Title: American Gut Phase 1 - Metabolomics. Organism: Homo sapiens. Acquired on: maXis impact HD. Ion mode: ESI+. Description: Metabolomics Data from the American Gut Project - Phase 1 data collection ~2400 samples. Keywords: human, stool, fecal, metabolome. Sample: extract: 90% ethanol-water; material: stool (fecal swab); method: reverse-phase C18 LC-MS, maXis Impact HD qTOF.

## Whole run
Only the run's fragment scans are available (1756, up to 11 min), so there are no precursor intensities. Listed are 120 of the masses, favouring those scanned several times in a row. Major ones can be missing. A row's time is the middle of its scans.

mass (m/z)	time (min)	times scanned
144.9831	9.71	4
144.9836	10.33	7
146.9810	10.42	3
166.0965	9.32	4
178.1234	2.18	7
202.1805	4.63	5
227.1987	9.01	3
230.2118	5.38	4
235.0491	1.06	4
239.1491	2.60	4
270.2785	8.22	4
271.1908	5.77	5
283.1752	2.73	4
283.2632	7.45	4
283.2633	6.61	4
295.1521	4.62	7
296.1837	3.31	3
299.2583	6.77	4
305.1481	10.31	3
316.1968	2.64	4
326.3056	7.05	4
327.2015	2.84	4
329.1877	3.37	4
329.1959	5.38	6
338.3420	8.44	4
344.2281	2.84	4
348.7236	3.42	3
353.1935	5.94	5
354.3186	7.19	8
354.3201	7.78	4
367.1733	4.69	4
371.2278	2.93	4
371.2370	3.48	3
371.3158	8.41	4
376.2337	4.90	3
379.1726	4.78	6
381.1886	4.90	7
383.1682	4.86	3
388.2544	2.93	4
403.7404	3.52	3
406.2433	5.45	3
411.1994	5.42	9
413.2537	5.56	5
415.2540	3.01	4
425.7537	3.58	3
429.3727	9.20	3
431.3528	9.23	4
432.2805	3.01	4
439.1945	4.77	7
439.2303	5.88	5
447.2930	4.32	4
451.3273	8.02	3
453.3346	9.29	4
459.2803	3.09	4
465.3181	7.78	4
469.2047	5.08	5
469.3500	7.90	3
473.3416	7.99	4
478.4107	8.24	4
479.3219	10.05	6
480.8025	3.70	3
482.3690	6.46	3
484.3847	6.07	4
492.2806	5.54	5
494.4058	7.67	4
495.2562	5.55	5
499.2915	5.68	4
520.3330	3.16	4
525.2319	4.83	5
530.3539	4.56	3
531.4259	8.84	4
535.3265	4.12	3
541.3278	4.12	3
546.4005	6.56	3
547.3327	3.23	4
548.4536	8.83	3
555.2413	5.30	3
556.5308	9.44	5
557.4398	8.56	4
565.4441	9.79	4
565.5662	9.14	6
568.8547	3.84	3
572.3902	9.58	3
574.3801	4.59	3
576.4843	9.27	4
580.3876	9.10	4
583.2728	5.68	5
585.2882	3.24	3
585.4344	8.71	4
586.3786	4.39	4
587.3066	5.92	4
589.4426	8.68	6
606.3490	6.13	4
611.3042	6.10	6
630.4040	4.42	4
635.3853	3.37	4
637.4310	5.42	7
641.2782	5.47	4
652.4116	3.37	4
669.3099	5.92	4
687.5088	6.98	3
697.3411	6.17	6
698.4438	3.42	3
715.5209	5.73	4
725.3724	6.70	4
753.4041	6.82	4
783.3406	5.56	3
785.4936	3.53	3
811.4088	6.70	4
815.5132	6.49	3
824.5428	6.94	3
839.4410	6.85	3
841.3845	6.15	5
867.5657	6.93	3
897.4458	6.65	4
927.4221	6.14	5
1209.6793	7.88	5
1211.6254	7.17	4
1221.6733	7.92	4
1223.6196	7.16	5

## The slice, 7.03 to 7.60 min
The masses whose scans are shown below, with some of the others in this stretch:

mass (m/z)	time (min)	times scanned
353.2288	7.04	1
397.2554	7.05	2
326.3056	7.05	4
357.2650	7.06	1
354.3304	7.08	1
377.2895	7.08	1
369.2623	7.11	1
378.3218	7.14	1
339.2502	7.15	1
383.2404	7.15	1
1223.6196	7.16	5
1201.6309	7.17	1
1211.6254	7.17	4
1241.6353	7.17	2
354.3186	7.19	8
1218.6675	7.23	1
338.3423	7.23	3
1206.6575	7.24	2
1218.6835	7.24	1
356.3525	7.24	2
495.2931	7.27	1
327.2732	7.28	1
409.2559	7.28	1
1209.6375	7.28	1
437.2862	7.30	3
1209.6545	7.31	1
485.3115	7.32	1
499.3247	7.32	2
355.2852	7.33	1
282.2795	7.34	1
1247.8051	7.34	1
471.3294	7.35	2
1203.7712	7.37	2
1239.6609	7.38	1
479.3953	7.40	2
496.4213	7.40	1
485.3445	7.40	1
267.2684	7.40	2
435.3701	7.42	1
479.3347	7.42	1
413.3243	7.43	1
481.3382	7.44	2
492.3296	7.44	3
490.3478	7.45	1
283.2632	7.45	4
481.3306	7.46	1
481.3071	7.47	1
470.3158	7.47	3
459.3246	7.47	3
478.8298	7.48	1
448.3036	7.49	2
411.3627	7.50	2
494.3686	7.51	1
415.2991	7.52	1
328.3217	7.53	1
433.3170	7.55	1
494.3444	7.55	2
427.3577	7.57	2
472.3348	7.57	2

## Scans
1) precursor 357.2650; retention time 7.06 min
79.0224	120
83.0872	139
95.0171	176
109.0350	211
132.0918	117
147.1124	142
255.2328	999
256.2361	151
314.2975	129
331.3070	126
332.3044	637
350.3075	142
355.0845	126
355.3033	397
Fragments with one fitting formula: 147.1124 C6H15N2O2+.

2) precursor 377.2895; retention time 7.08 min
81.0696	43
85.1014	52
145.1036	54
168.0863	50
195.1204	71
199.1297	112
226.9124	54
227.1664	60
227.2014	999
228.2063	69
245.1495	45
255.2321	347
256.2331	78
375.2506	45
Tentatively 2-[2-[2-(2-hydroxyethoxy)ethoxy]ethoxy]ethyl dodecanoate, CCCCCCCCCCCC(=O)OCCOCCOCCOCCO or a related isomer (C20H40O6, [M+H]+). Confidence 0.51.
Peak formulas, by exact mass:
  255.2321: C16H31O2+ (loss of C4H10O4)
  227.2014: C14H27O2+ (loss of C6H14O4)
  85.1014: C6H13+
  81.0696: C6H9+

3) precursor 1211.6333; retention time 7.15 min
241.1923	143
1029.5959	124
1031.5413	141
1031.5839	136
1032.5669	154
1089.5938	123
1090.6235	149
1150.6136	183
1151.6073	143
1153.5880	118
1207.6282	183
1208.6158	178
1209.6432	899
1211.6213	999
Losses from the precursor: C2H4O2 to 1151.6073.

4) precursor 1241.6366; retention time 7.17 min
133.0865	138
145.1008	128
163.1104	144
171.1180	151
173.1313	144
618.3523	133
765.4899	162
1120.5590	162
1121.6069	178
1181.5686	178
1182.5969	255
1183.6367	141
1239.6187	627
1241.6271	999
Fragments with one fitting formula: 145.1008 C11H13+.

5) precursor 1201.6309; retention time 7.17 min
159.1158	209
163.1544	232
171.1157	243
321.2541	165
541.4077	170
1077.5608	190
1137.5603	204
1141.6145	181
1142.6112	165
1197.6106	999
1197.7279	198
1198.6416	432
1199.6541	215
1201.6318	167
Fragments with one fitting formula: 163.1544 C6H19N4O+, 159.1158 C12H15+.

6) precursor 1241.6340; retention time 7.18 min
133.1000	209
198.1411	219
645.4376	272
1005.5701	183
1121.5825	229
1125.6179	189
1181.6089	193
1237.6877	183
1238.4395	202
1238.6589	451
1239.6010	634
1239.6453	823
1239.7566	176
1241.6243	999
Losses from the precursor: C2H4O2 to 1181.6089.

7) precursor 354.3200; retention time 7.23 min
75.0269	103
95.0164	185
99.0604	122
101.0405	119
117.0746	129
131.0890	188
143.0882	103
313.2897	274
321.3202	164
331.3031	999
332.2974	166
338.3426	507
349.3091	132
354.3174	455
No confident match or formula.

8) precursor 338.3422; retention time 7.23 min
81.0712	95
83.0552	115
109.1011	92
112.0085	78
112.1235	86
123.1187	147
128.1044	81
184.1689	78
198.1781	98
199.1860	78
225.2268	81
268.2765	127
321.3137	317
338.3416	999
Likely formula C22H43NO ([M+H]+, ion C22H44NO+).

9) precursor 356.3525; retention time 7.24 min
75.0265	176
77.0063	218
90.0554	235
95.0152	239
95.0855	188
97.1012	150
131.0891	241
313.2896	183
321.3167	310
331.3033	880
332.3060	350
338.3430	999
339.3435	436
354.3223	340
Best ion formula, uncertain: C22H46NO2+. Some main peaks are unassigned, so the spectrum may be mixed.

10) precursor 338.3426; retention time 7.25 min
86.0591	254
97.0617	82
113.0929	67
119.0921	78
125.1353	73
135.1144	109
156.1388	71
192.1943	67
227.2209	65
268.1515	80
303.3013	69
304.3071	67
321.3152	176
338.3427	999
Best ion formula, uncertain: C22H44NO+.

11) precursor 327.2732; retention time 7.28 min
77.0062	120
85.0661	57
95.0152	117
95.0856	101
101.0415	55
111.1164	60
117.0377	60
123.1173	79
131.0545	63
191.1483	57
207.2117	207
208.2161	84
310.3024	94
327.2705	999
Fragments with one fitting formula: 123.1173 C9H15+, 111.1164 C8H15+, 95.0856 C7H11+.

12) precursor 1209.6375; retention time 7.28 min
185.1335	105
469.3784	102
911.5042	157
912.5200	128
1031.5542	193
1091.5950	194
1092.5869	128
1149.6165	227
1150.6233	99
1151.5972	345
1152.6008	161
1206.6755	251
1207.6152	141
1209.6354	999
Losses from the precursor: C2H4O2 to 1149.6165.

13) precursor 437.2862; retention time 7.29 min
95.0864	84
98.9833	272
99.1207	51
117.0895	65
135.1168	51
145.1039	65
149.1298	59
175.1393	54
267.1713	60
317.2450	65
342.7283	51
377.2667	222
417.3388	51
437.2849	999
Best ion formula, uncertain: C23H42NaO6+. A better scan would help confirm this.

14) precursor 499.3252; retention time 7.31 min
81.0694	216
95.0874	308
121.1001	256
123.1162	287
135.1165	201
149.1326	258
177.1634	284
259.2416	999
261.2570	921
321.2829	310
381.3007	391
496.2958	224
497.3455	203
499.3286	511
Fragments with one fitting formula: 149.1326 C11H17+, 135.1165 C10H15+, 123.1162 C9H15+, 121.1001 C9H13+, 81.0694 C6H9+. Formula candidates: C27H47O8+ 0.23.

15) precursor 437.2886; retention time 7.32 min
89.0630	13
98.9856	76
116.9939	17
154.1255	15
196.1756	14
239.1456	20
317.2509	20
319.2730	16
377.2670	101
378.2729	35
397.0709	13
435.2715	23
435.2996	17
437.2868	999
Best ion formula, uncertain: C23H42NaO6+. A better scan would help confirm this.

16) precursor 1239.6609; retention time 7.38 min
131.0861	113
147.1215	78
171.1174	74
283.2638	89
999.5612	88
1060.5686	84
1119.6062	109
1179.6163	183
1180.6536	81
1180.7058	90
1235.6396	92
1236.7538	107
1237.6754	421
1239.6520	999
Fragments with one fitting formula: 171.1174 C13H15+, 131.0861 C10H11+.

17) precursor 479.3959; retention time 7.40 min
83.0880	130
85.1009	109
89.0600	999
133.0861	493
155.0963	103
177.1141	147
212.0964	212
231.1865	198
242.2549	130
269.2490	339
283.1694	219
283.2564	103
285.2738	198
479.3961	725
Best ion formula, uncertain: C26H55O7+. A better scan would help confirm this.

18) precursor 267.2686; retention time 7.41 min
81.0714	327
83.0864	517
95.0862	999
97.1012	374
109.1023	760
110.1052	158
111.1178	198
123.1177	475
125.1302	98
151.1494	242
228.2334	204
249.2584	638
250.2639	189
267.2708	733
Losses from the precursor: H2O to 249.2584. Fragments with one fitting formula: 97.1012 C7H13+, 95.0862 C7H11+.

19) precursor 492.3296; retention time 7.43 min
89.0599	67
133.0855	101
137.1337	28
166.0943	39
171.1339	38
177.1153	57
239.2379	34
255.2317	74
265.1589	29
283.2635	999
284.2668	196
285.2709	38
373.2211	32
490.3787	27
Best ion formula, uncertain: C28H46NO6+. A better scan would help confirm this. Confidence 0.81.
Peak formulas, by exact mass:
  283.2635: C18H35O2+
  255.2317: C16H31O2+

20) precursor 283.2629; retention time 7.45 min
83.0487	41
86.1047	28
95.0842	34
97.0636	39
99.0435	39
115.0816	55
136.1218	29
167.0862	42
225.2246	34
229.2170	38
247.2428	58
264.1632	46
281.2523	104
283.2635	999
Best ion formula, uncertain: C18H35O2+.

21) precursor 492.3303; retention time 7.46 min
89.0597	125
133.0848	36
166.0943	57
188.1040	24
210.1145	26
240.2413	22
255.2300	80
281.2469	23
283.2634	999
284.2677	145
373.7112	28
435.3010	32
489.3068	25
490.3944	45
Best ion formula, uncertain: C28H46NO6+. A better scan would help confirm this. Confidence 0.82.
Peak formulas, by exact mass:
  283.2634: C18H35O2+
  255.2300: C16H31O2+

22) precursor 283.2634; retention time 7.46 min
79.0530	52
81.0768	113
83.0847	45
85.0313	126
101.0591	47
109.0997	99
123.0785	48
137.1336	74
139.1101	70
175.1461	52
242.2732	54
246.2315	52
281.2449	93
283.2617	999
Best ion formula, uncertain: C18H35O2+.

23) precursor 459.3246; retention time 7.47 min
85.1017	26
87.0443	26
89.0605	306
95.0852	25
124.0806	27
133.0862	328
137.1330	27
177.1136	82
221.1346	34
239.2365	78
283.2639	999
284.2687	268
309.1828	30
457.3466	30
Fragments with one fitting formula: 89.0605 C4H9O2+. Often a marker: 89.0605 (polyethylene glycol unit); isomers are possible.

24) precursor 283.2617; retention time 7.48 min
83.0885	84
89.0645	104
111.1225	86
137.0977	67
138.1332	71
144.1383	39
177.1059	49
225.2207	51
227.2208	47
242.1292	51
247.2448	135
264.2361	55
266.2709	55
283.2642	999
The ion is C18H35O2+. A better scan would help confirm this.

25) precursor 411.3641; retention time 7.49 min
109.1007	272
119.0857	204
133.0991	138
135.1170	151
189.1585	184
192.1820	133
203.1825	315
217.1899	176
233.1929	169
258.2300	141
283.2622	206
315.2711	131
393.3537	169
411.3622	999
The ion is C29H47O+. A better scan would help confirm this.

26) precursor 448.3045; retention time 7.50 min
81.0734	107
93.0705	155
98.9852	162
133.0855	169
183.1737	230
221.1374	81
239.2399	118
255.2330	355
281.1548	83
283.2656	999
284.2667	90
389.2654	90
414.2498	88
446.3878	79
Best ion formula, uncertain: C26H42NO5+. A better scan would help confirm this.

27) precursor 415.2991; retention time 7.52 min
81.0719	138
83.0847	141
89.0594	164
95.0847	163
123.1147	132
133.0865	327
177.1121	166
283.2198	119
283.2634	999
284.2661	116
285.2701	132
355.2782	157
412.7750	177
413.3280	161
Losses from the precursor: C2H4O2 to 355.2782. Fragments with one fitting formula: 95.0847 C7H11+, 89.0594 C4H9O2+, 83.0847 C6H11+. Often a marker: 89.0594 (polyethylene glycol unit); isomers are possible.

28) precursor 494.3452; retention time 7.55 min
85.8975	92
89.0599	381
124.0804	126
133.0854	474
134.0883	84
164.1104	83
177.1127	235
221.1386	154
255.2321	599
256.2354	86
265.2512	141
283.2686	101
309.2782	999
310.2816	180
Best ion formula, uncertain: C26H49NNaO6+. A better scan would help confirm this. Confidence 0.76.
Peak formulas, by exact mass:
  309.2782: C20H37O2+ (loss of C6H12NNaO4)
  255.2321: C16H31O2+

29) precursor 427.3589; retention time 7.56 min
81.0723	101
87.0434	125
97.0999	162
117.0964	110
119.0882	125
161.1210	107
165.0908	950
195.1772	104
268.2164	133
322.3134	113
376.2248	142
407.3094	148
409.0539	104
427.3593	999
Best ion formula, uncertain: C29H47O2+. A better scan would help confirm this.

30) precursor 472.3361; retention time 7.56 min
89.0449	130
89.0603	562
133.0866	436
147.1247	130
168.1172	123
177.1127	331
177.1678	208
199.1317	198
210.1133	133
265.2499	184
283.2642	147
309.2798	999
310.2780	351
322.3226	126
Fragments with one fitting formula: 147.1247 C5H15N4O+, 89.0603 C4H9O2+. Often a marker: 89.0603 (polyethylene glycol unit); isomers are possible.

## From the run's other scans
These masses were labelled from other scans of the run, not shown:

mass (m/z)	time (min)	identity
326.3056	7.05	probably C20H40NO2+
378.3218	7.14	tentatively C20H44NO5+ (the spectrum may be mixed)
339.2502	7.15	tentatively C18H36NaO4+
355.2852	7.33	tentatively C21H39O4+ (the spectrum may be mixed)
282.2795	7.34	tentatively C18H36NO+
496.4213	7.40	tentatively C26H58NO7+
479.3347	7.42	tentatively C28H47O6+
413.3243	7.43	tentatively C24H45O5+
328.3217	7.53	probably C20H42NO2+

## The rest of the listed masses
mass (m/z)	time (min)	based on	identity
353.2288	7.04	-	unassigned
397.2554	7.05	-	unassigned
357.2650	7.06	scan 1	unassigned
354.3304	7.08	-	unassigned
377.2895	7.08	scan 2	tentatively 2-[2-[2-(2-hydroxyethoxy)ethoxy]ethoxy]ethyl dodecanoate or an isomer, C20H40O6 [M+H]+, usually a lab contaminant
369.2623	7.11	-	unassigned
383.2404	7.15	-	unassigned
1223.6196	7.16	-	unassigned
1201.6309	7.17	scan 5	unassigned
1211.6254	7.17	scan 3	unassigned
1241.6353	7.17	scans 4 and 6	unassigned
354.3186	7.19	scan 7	unassigned
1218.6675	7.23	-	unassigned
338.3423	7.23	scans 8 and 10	probably C22H43NO [M+H]+
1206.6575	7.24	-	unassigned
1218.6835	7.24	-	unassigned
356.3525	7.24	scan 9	tentatively C22H46NO2+ (the spectrum may be mixed)
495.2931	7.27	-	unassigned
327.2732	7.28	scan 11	unassigned
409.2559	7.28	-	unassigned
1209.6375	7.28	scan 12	unassigned
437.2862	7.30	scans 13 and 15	tentatively C23H42NaO6+
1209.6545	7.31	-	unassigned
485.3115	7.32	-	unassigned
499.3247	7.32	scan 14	unassigned
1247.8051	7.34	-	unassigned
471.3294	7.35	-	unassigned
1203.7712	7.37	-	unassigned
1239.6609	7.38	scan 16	unassigned
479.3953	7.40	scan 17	tentatively C26H55O7+
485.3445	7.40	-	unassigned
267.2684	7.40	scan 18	unassigned
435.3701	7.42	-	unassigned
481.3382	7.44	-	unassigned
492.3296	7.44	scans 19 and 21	tentatively C28H46NO6+
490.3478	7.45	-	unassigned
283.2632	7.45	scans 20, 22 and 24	tentatively C18H35O2+
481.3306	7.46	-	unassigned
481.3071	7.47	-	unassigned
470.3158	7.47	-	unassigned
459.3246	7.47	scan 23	unassigned
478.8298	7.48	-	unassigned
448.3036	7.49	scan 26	tentatively C26H42NO5+
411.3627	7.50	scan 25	probably C29H47O+
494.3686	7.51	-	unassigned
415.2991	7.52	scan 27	unassigned
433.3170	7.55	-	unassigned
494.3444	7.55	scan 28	tentatively C26H49NNaO6+
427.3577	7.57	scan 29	tentatively C29H47O2+
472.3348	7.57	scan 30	unassigned